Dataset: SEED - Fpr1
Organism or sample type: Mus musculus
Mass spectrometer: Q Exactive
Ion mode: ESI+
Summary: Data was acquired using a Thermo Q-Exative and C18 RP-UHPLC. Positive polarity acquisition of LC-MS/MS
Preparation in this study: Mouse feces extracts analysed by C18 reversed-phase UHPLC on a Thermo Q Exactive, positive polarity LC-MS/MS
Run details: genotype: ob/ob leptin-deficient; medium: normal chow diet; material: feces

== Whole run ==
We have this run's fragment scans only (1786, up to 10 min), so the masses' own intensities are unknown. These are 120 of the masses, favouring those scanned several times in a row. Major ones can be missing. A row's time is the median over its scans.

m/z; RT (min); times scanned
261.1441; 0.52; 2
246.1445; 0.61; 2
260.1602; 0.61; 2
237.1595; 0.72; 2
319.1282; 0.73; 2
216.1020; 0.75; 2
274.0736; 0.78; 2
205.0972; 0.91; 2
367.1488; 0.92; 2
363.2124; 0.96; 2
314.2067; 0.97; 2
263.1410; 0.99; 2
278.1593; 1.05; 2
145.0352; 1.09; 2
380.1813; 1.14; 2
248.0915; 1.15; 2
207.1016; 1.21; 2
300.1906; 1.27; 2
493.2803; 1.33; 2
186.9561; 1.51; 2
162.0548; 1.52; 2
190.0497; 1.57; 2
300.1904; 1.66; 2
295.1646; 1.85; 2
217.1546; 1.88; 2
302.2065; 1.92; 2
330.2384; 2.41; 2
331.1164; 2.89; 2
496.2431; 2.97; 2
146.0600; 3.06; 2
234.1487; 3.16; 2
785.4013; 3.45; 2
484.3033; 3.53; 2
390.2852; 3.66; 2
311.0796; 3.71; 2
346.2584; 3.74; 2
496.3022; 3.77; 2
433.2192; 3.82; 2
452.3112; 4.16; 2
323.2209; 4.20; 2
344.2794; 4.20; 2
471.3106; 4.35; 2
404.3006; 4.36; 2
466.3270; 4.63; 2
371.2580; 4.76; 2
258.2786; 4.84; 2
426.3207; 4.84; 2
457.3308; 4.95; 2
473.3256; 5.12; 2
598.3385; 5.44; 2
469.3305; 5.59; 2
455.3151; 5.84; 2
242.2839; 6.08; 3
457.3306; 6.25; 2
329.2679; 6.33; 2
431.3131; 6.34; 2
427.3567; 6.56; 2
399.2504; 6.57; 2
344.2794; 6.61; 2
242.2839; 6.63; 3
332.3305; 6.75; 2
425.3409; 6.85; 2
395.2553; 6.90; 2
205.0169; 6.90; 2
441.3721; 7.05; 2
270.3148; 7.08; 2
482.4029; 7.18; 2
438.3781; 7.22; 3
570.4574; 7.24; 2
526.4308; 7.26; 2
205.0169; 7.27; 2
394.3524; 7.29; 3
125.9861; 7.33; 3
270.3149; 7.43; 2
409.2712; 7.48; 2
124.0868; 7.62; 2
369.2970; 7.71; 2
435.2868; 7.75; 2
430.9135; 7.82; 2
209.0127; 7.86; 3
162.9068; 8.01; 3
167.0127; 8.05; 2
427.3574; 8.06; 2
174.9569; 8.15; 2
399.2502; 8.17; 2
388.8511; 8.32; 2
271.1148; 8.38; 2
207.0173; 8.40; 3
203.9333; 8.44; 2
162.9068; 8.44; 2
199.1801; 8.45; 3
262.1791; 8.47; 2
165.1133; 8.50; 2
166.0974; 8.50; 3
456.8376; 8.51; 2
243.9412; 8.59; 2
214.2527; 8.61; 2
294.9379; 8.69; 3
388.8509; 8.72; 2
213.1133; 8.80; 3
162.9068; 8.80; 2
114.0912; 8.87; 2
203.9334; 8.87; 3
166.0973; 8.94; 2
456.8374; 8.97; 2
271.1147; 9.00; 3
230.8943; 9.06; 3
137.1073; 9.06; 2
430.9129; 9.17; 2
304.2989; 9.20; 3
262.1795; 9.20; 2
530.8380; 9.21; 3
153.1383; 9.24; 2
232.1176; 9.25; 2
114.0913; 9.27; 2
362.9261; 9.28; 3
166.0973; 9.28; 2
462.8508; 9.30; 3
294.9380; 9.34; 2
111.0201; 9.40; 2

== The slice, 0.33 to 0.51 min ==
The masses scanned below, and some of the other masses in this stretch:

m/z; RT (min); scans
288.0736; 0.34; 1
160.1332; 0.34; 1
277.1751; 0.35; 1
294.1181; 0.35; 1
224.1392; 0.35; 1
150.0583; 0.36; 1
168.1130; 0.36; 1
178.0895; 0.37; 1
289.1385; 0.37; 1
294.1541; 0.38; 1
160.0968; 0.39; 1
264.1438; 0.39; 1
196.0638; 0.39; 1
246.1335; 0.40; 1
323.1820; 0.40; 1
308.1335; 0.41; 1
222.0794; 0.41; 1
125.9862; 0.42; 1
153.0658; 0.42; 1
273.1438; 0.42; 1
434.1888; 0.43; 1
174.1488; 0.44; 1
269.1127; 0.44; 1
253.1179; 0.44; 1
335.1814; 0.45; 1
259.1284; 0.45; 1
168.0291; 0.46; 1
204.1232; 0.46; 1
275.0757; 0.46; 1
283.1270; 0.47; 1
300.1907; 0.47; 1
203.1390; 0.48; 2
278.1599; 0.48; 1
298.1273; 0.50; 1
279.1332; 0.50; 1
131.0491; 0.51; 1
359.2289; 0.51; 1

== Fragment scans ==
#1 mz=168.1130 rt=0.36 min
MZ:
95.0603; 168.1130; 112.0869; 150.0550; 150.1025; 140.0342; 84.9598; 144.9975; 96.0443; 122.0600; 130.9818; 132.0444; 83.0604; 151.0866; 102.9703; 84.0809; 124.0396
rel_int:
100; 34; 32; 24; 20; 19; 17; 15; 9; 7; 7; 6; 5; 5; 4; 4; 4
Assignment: Tentatively N-[2-(1H-imidazol-5-yl)ethyl]propanamide, CCC(=O)NCCc1cnc[nH]1 or a related isomer (C8H13N3O, [M+H]+). The candidate was generated in silico.
Annotated peaks:
83.0604 = C4H7N2+ (C4H7NO lost)
84.0809 = C5H10N+ (C3H4N2O lost)
95.0603 = C5H7N2+ (C3H7NO lost)
96.0443 = C5H6NO+ (C3H8N2 lost)
112.0869 = C5H10N3+ (C3H4O lost)
122.0600 = C7H8NO+ (CH6N2 lost)
150.1025 = C8H12N3+ (H2O lost)
151.0866 = C8H11N2O+ (NH3 lost)
168.1130 = precursor

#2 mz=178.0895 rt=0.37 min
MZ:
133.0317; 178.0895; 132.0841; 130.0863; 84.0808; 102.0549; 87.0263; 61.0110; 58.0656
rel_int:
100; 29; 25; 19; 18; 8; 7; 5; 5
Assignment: The ion is C7H16NO2S+.
Annotated peaks:
58.0656 = C3H8N+
61.0110 = C2H5S+
84.0808 = C5H10N+ (C2H6O2S lost)
87.0263 = C4H7S+ (C3H9NO2 lost)
102.0549 = C4H8NO2+ (C3H8S lost)
130.0863 = C6H12NO2+ (CH4S lost)
132.0841 = C6H14NS+ (CH2O2 lost)
133.0317 = C5H9O2S+ (C2H7N lost)
178.0895 = precursor

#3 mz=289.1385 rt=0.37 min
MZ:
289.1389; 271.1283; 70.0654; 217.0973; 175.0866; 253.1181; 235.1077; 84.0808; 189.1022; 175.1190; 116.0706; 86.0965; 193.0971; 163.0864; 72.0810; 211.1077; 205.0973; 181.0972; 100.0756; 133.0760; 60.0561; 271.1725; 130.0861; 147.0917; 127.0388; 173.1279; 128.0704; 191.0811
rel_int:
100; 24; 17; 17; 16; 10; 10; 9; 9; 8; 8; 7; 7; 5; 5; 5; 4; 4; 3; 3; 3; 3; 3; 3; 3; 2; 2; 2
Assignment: C12H21N2O6+; most likely C12H20N2O6 as [M+H]+. No structure assigned.
Ranked candidates for C12H20N2O6 [M+H]+:
4-[6-(2,3,4-trihydroxybutyl)pyrazin-2-yl]butane-1,2,3-triol, OCC(O)C(O)Cc1cncc(CC(O)C(O)CO)n1 (0.09)
4-[5-(2,3,4-trihydroxybutyl)pyrazin-2-yl]butane-1,2,3-triol, OCC(O)C(O)Cc1cnc(CC(O)C(O)CO)cn1 (in silico) (0.08)
1-[5-(3,4-dihydroxybutyl)pyrazin-2-yl]butane-1,2,3,4-tetrol, OCC(O)CCc1cnc(C(O)C(O)C(O)CO)cn1 (0.04)
none of these (0.79)
Annotated peaks:
70.0654 = C4H8N+
72.0810 = C4H10N+
84.0808 = C5H10N+
86.0965 = C5H12N+
100.0756 = C5H10NO+
116.0706 = C5H10NO2+
127.0388 = C6H7O3+
128.0704 = C6H10NO2+
130.0861 = C6H12NO2+
133.0760 = C8H9N2+
147.0917 = C9H11N2+
163.0864 = C9H11N2O+
173.1279 = C8H17N2O2+
175.0866 = C10H11N2O+
181.0972 = C9H13N2O2+
189.1022 = C11H13N2O+
191.0811 = C10H11N2O2+
193.0971 = C10H13N2O2+
205.0973 = C11H13N2O2+
211.1077 = C10H15N2O3+ (C2H6O3 lost)
217.0973 = C12H13N2O2+
235.1077 = C12H15N2O3+ (3 H2O lost)
253.1181 = C12H17N2O4+ (2 H2O lost)
271.1283 = C12H19N2O5+ (H2O lost)
289.1389 = precursor

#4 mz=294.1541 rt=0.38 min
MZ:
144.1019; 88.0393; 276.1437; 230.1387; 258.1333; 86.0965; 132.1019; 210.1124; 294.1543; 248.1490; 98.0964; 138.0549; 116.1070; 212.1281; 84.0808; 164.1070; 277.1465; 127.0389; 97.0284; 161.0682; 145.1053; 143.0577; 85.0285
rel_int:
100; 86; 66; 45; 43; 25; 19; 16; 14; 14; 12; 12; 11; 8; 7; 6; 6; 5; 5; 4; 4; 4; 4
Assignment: C12H24NO7+; most likely C12H23NO7 as [M+H]+. No structure assigned.
Annotated peaks:
84.0808 = C5H10N+
85.0285 = C4H5O2+
86.0965 = C5H12N+
88.0393 = C3H6NO2+
97.0284 = C5H5O2+
98.0964 = C6H12N+
116.1070 = C6H14NO+
127.0389 = C6H7O3+
132.1019 = C6H14NO2+
138.0549 = C7H8NO2+
144.1019 = C7H14NO2+
164.1070 = C10H14NO+
210.1124 = C11H16NO3+
212.1281 = C11H18NO3+
230.1387 = C11H20NO4+ (CH2O2 + H2O lost)
248.1490 = C11H22NO5+ (CH2O2 lost)
258.1333 = C12H20NO5+ (2 H2O lost)
276.1437 = C12H22NO6+ (H2O lost)
294.1543 = precursor

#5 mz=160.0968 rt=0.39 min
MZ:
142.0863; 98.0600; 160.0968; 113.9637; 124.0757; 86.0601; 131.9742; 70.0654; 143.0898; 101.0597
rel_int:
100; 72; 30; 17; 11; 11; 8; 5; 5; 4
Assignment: The ion is C7H14NO3+.
Annotated peaks:
70.0654 = C4H8N+ (C3H6O3 lost)
86.0601 = C4H8NO+ (C3H6O2 lost)
98.0600 = C5H8NO+ (C2H6O2 lost)
101.0597 = C5H9O2+ (C2H5NO lost)
124.0757 = C7H10NO+ (2 H2O lost)
142.0863 = C7H12NO2+ (H2O lost)
160.0968 = precursor

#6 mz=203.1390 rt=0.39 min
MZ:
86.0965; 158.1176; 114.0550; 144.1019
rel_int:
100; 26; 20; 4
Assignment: C9H19N2O3+; most likely C9H18N2O3 as [M+H]+. No structure assigned. Class: Carboxylic acids and derivatives.
Ranked candidates for C9H18N2O3 [M+H]+:
Leu-ala, CC(C)CC(N)C(=O)NC(C)C(=O)O (0.22)
H-ile-ala-oh, CCC(C)C(N)C(=O)NC(C)C(=O)O (0.06)
none of these (0.72)
Annotated peaks:
86.0965 = C5H12N+
114.0550 = C5H8NO2+ (C4H11NO lost)
144.1019 = C7H14NO2+ (C2H5NO lost)
158.1176 = C8H16NO2+ (CH3NO lost)

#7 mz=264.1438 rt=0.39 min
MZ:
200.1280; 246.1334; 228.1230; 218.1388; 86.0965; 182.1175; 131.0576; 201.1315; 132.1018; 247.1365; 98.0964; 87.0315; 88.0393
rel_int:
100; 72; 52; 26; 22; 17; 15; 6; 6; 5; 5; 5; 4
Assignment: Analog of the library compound (CC(C)CC(NC(C=O)C(O)C(O)C(O)CO)C(=O)O); mass difference -30.0106, -CH2O. Formula C11H21NO6, [M+H]+. The formula is firmer than the structure.
Annotated peaks:
86.0965 = C5H12N+
88.0393 = C3H6NO2+
98.0964 = C6H12N+
132.1018 = C6H14NO2+
182.1175 = C10H16NO2+
200.1280 = C10H18NO3+ (CH2O2 + H2O lost)
218.1388 = C10H20NO4+ (CH2O2 lost)
228.1230 = C11H18NO4+ (2 H2O lost)
246.1334 = C11H20NO5+ (H2O lost)

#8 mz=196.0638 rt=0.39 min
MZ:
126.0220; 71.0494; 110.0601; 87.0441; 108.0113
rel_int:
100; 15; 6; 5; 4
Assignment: C6H14NO4S+; most likely C6H13NO4S as [M+H]+. No structure assigned.
Ranked candidates for C6H13NO4S [M+H]+:
2-(butanoylamino)ethanesulfonic acid, CCCC(=O)NCCS(=O)(=O)O (in silico) (0.14)
none of these (0.86)
Annotated peaks:
71.0494 = C4H7O+
87.0441 = C4H7O2+
108.0113 = C2H6NO2S+ (C4H8O2 lost)
110.0601 = C6H8NO+
126.0220 = C2H8NO3S+ (C4H6O lost)

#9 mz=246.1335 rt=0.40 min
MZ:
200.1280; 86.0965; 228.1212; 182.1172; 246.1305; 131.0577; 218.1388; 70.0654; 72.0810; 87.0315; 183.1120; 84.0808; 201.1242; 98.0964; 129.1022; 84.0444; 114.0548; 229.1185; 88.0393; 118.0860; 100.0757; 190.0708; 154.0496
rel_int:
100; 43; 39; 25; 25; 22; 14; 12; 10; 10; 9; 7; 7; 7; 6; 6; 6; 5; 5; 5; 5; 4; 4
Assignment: Appears at about the same time as scan 7, and the two masses fit one molecule, C11H21NO6, as [M+H]+ there and [M+H-H2O]+ here. That would make the ion C11H20NO5+.
Annotated peaks:
70.0654 = C4H8N+
72.0810 = C4H10N+
84.0444 = C4H6NO+
84.0808 = C5H10N+
86.0965 = C5H12N+
88.0393 = C3H6NO2+
98.0964 = C6H12N+
100.0757 = C5H10NO+
114.0548 = C5H8NO2+
118.0860 = C5H12NO2+
182.1172 = C10H16NO2+ (CH2O2 + H2O lost)
190.0708 = C7H12NO5+ (C4H8 lost)
200.1280 = C10H18NO3+ (CH2O2 lost)
218.1388 = C10H20NO4+ (CO lost)

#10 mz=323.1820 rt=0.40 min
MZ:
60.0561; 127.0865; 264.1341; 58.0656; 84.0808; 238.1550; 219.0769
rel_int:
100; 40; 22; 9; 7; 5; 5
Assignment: Ion formula probably C14H23N6O3+.
Annotated peaks:
58.0656 = C3H8N+
84.0808 = C5H10N+
127.0865 = C6H11N2O+
219.0769 = C11H11N2O3+
238.1550 = C12H20N3O2+ (C2H3N3O lost)
264.1341 = C13H18N3O3+ (CH5N3 lost)

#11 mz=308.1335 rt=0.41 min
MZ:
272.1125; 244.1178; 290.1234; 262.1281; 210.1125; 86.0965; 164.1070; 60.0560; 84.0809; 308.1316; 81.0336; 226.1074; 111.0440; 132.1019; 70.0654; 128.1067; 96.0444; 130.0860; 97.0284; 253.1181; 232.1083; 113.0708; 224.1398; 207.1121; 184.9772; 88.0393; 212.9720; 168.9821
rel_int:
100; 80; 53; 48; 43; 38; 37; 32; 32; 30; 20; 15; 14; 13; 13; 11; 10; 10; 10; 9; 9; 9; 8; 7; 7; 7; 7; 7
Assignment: C12H22NO8+; most likely C12H21NO8 as [M+H]+. No structure assigned.
Ranked candidates for C12H21NO8 [M+H]+:
CC(C)CC(NC(=O)C1OC(O)C(O)C(O)C1O)C(=O)O (in silico) (0.14)
CCC(C)C(NC(=O)C1OC(O)C(O)C(O)C1O)C(=O)O (in silico) (0.03)
none of these (0.83)
Annotated peaks:
70.0654 = C4H8N+
81.0336 = C5H5O+
84.0809 = C5H10N+
86.0965 = C5H12N+
88.0393 = C3H6NO2+
96.0444 = C5H6NO+
97.0284 = C5H5O2+
111.0440 = C6H7O2+
128.1067 = C7H14NO+
130.0860 = C6H12NO2+
132.1019 = C6H14NO2+
164.1070 = C10H14NO+
210.1125 = C11H16NO3+
226.1074 = C11H16NO4+
244.1178 = C11H18NO5+ (CH2O2 + H2O lost)
262.1281 = C11H20NO6+ (CH2O2 lost)
272.1125 = C12H18NO6+ (2 H2O lost)
290.1234 = C12H20NO7+ (H2O lost)
308.1316 = precursor

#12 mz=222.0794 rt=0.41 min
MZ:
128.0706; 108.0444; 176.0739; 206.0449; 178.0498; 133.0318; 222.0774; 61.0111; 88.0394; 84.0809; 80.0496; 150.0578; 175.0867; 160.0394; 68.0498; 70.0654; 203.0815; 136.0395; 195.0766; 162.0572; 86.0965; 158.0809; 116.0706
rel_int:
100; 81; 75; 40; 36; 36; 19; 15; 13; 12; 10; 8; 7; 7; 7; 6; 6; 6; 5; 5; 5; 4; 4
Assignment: C8H16NO4S+; most likely C8H15NO4S as [M+H]+. No structure assigned.
Annotated peaks:
61.0111 = C2H5S+
68.0498 = C4H6N+
70.0654 = C4H8N+
80.0496 = C5H6N+
84.0809 = C5H10N+
86.0965 = C5H12N+
88.0394 = C3H6NO2+
108.0444 = C6H6NO+
116.0706 = C5H10NO2+
128.0706 = C6H10NO2+ (C2H6O2S lost)
133.0318 = C5H9O2S+ (C3H7NO2 lost)
136.0395 = C7H6NO2+
150.0578 = C5H12NO2S+ (C3H4O2 lost)
158.0809 = C7H12NO3+ (CH4OS lost)
176.0739 = C7H14NO2S+ (CH2O2 lost)
222.0774 = precursor

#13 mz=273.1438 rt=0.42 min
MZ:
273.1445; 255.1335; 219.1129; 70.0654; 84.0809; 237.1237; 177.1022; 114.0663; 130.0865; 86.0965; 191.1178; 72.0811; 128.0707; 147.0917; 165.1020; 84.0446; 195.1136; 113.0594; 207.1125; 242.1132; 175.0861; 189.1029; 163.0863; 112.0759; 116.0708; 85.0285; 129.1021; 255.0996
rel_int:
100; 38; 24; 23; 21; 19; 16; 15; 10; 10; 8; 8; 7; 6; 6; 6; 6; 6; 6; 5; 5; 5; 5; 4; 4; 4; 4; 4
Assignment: C12H21N2O5+; most likely C12H20N2O5 as [M+H]+. No structure assigned.
Annotated peaks:
70.0654 = C4H8N+
72.0811 = C4H10N+
84.0446 = C4H6NO+
84.0809 = C5H10N+
85.0285 = C4H5O2+
86.0965 = C5H12N+
112.0759 = C6H10NO+
113.0594 = C6H9O2+
128.0707 = C6H10NO2+
129.1021 = C6H13N2O+
130.0865 = C6H12NO2+
147.0917 = C9H11N2+
163.0863 = C9H11N2O+
165.1020 = C9H13N2O+
175.0861 = C10H11N2O+
177.1022 = C10H13N2O+
189.1029 = C11H13N2O+
191.1178 = C11H15N2O+
195.1136 = C10H15N2O2+ (C2H6O3 lost)
207.1125 = C11H15N2O2+
219.1129 = C12H15N2O2+ (3 H2O lost)
237.1237 = C12H17N2O3+ (2 H2O lost)
255.1335 = C12H19N2O4+ (H2O lost)
273.1445 = precursor

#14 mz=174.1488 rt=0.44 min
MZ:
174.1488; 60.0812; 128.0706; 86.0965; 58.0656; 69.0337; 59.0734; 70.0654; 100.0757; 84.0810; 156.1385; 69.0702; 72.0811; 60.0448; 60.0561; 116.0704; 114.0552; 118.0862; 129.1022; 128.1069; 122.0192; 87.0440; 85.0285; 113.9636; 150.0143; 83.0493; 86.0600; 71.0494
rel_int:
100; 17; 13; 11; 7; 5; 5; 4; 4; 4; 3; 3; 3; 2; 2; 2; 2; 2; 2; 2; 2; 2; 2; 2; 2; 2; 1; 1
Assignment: The ion is C9H20NO2+.
Annotated peaks:
58.0656 = C3H8N+
60.0448 = C2H6NO+
60.0812 = C3H10N+
69.0337 = C4H5O+
69.0702 = C5H9+
70.0654 = C4H8N+
71.0494 = C4H7O+
72.0811 = C4H10N+
83.0493 = C5H7O+
84.0810 = C5H10N+ (C4H10O2 lost)
85.0285 = C4H5O2+
86.0600 = C4H8NO+ (C5H12O lost)
86.0965 = C5H12N+ (C4H8O2 lost)
87.0440 = C4H7O2+ (C5H13N lost)
100.0757 = C5H10NO+ (C4H10O lost)
116.0704 = C5H10NO2+ (C4H10 lost)
118.0862 = C5H12NO2+ (C4H8 lost)
128.1069 = C7H14NO+ (C2H6O lost)
156.1385 = C9H18NO+ (H2O lost)
174.1488 = precursor

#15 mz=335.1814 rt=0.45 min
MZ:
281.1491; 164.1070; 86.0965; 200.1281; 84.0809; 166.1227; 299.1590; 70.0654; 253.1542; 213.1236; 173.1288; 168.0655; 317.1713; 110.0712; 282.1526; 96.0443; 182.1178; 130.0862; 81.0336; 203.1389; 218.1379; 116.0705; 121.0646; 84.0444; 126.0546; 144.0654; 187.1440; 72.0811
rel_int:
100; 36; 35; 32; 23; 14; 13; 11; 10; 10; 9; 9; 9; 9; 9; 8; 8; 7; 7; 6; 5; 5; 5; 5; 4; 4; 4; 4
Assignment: C14H27N2O7+; most likely C14H26N2O7 as [M+H]+. No structure assigned.
Annotated peaks:
70.0654 = C4H8N+
72.0811 = C4H10N+
81.0336 = C5H5O+
84.0444 = C4H6NO+
84.0809 = C5H10N+
86.0965 = C5H12N+
96.0443 = C5H6NO+
116.0705 = C5H10NO2+
121.0646 = C8H9O+
126.0546 = C6H8NO2+
130.0862 = C6H12NO2+
144.0654 = C6H10NO3+
164.1070 = C10H14NO+
166.1227 = C10H16NO+
168.0655 = C8H10NO3+
173.1288 = C8H17N2O2+
182.1178 = C10H16NO2+
187.1440 = C9H19N2O2+
200.1281 = C10H18NO3+
203.1389 = C9H19N2O3+
213.1236 = C10H17N2O3+
218.1379 = C10H20NO4+
253.1542 = C13H21N2O3+
281.1491 = C14H21N2O4+ (3 H2O lost)
299.1590 = C14H23N2O5+ (2 H2O lost)
317.1713 = C14H25N2O6+ (H2O lost)

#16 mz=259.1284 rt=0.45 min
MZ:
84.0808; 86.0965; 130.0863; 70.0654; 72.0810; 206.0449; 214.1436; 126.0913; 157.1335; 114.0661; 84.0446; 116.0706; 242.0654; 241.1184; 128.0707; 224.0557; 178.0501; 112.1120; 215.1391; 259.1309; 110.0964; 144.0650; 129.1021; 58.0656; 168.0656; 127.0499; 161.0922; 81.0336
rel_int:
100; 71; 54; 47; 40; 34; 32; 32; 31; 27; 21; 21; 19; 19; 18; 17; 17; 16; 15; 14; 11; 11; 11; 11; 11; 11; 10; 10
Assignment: C11H19N2O5+; most likely C11H18N2O5 as [M+H]+. No structure assigned.
Annotated peaks:
58.0656 = C3H8N+
70.0654 = C4H8N+
72.0810 = C4H10N+
81.0336 = C5H5O+
84.0446 = C4H6NO+
84.0808 = C5H10N+
86.0965 = C5H12N+
110.0964 = C7H12N+
112.1120 = C7H14N+
116.0706 = C5H10NO2+
126.0913 = C7H12NO+
127.0499 = C5H7N2O2+
128.0707 = C6H10NO2+
129.1021 = C6H13N2O+
130.0863 = C6H12NO2+
144.0650 = C6H10NO3+
157.1335 = C8H17N2O+
161.0922 = C6H13N2O3+ (C5H6O2 lost)
168.0656 = C8H10NO3+ (C3H9NO2 lost)
178.0501 = C9H8NO3+
215.1391 = C10H19N2O3+ (CO2 lost)
241.1184 = C11H17N2O4+ (H2O lost)
259.1309 = precursor

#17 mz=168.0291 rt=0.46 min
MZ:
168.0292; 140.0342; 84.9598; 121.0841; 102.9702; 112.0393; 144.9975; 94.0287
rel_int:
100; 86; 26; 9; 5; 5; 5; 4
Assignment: [M+H]+ of C7H5NO4, probably 2,6-Pyridinedicarboxylic acid, O=C(O)c1cccc(C(=O)O)n1. Class: Pyridines and derivatives.
Ranked candidates for C7H5NO4 [M+H]+:
2,6-Pyridinedicarboxylic acid, O=C(O)c1cccc(C(=O)O)n1 (0.72)
none of these (0.28)
Annotated peaks:
94.0287 = C5H4NO+ (C2H2O3 lost)
112.0393 = C5H6NO2+ (C2O2 lost)
140.0342 = C6H6NO3+ (CO lost)
168.0292 = precursor

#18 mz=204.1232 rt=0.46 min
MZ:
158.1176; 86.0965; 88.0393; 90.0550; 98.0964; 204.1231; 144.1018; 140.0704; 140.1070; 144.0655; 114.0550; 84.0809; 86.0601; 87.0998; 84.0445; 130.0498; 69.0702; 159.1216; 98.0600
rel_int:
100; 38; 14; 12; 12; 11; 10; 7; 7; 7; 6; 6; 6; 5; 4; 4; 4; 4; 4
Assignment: The ion is C9H18NO4+.
Annotated peaks:
69.0702 = C5H9+
84.0445 = C4H6NO+
84.0809 = C5H10N+
86.0601 = C4H8NO+
86.0965 = C5H12N+
88.0393 = C3H6NO2+
90.0550 = C3H8NO2+
98.0600 = C5H8NO+
98.0964 = C6H12N+
114.0550 = C5H8NO2+ (C4H10O2 lost)
130.0498 = C5H8NO3+ (C4H10O lost)
140.0704 = C7H10NO2+
140.1070 = C8H14NO+ (CH2O2 + H2O lost)
144.0655 = C6H10NO3+ (C3H8O lost)
144.1018 = C7H14NO2+ (C2H4O2 lost)
158.1176 = C8H16NO2+ (CH2O2 lost)
204.1231 = precursor

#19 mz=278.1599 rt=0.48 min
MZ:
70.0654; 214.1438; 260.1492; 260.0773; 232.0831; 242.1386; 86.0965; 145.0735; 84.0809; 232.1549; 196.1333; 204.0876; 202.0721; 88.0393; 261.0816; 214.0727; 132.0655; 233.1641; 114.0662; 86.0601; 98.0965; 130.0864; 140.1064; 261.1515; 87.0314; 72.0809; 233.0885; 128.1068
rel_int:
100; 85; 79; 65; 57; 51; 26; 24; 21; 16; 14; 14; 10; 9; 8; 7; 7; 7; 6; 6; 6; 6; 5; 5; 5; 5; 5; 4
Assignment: Ion formula probably C12H24NO6+. Another ion of the same compound would help confirm this.
Annotated peaks:
70.0654 = C4H8N+
72.0809 = C4H10N+
84.0809 = C5H10N+
86.0601 = C4H8NO+
86.0965 = C5H12N+
88.0393 = C3H6NO2+
98.0965 = C6H12N+
128.1068 = C7H14NO+
130.0864 = C6H12NO2+
132.0655 = C5H10NO3+
140.1064 = C8H14NO+
196.1333 = C11H18NO2+
214.1438 = C11H20NO3+ (CH2O2 + H2O lost)
232.1549 = C11H22NO4+ (CH2O2 lost)
242.1386 = C12H20NO4+ (2 H2O lost)
260.1492 = C12H22NO5+ (H2O lost)

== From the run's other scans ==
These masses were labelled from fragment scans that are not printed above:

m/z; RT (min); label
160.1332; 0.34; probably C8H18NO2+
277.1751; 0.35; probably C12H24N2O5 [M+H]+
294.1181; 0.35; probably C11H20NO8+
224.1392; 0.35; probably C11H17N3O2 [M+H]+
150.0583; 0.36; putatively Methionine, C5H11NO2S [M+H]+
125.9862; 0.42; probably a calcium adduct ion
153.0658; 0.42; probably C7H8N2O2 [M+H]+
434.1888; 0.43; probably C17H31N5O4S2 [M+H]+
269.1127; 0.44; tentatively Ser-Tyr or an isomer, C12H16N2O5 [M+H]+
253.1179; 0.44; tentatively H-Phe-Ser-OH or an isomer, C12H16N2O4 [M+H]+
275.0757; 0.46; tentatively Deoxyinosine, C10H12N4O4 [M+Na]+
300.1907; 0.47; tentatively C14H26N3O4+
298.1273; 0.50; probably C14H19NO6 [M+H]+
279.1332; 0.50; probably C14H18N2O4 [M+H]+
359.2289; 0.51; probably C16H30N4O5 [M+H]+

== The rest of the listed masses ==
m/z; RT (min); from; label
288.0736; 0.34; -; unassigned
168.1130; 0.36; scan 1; tentatively N-[2-(1H-imidazol-5-yl)ethyl]propanamide or an isomer, C8H13N3O [M+H]+
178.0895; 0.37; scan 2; C7H16NO2S+
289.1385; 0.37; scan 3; probably C12H20N2O6 [M+H]+
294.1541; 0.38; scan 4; probably C12H23NO7 [M+H]+
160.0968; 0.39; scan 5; C7H14NO3+
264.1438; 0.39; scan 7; probably C11H21NO6 [M+H]+
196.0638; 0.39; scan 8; probably C6H13NO4S [M+H]+
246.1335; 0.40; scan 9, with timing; probably [M+H-H2O]+ of the molecule that gives 264.1438 (C11H21NO6)
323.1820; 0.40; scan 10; tentatively C14H23N6O3+
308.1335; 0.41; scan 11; probably C12H21NO8 [M+H]+
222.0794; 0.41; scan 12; probably C8H15NO4S [M+H]+
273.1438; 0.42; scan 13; probably C12H20N2O5 [M+H]+
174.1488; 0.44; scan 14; C9H20NO2+
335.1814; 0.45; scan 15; probably C14H26N2O7 [M+H]+
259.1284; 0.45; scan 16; probably C11H18N2O5 [M+H]+
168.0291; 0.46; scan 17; likely 2,6-Pyridinedicarboxylic acid, C7H5NO4 [M+H]+
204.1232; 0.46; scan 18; C9H18NO4+
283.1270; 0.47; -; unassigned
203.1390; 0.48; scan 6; probably C9H18N2O3 [M+H]+
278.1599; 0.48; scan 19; tentatively C12H24NO6+
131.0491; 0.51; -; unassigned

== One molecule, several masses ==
- At 0.39 min, 2 masses probably come from one molecule, C11H21NO6: 264.1438 [M+H]+ and 246.1335 [M+H-H2O]+.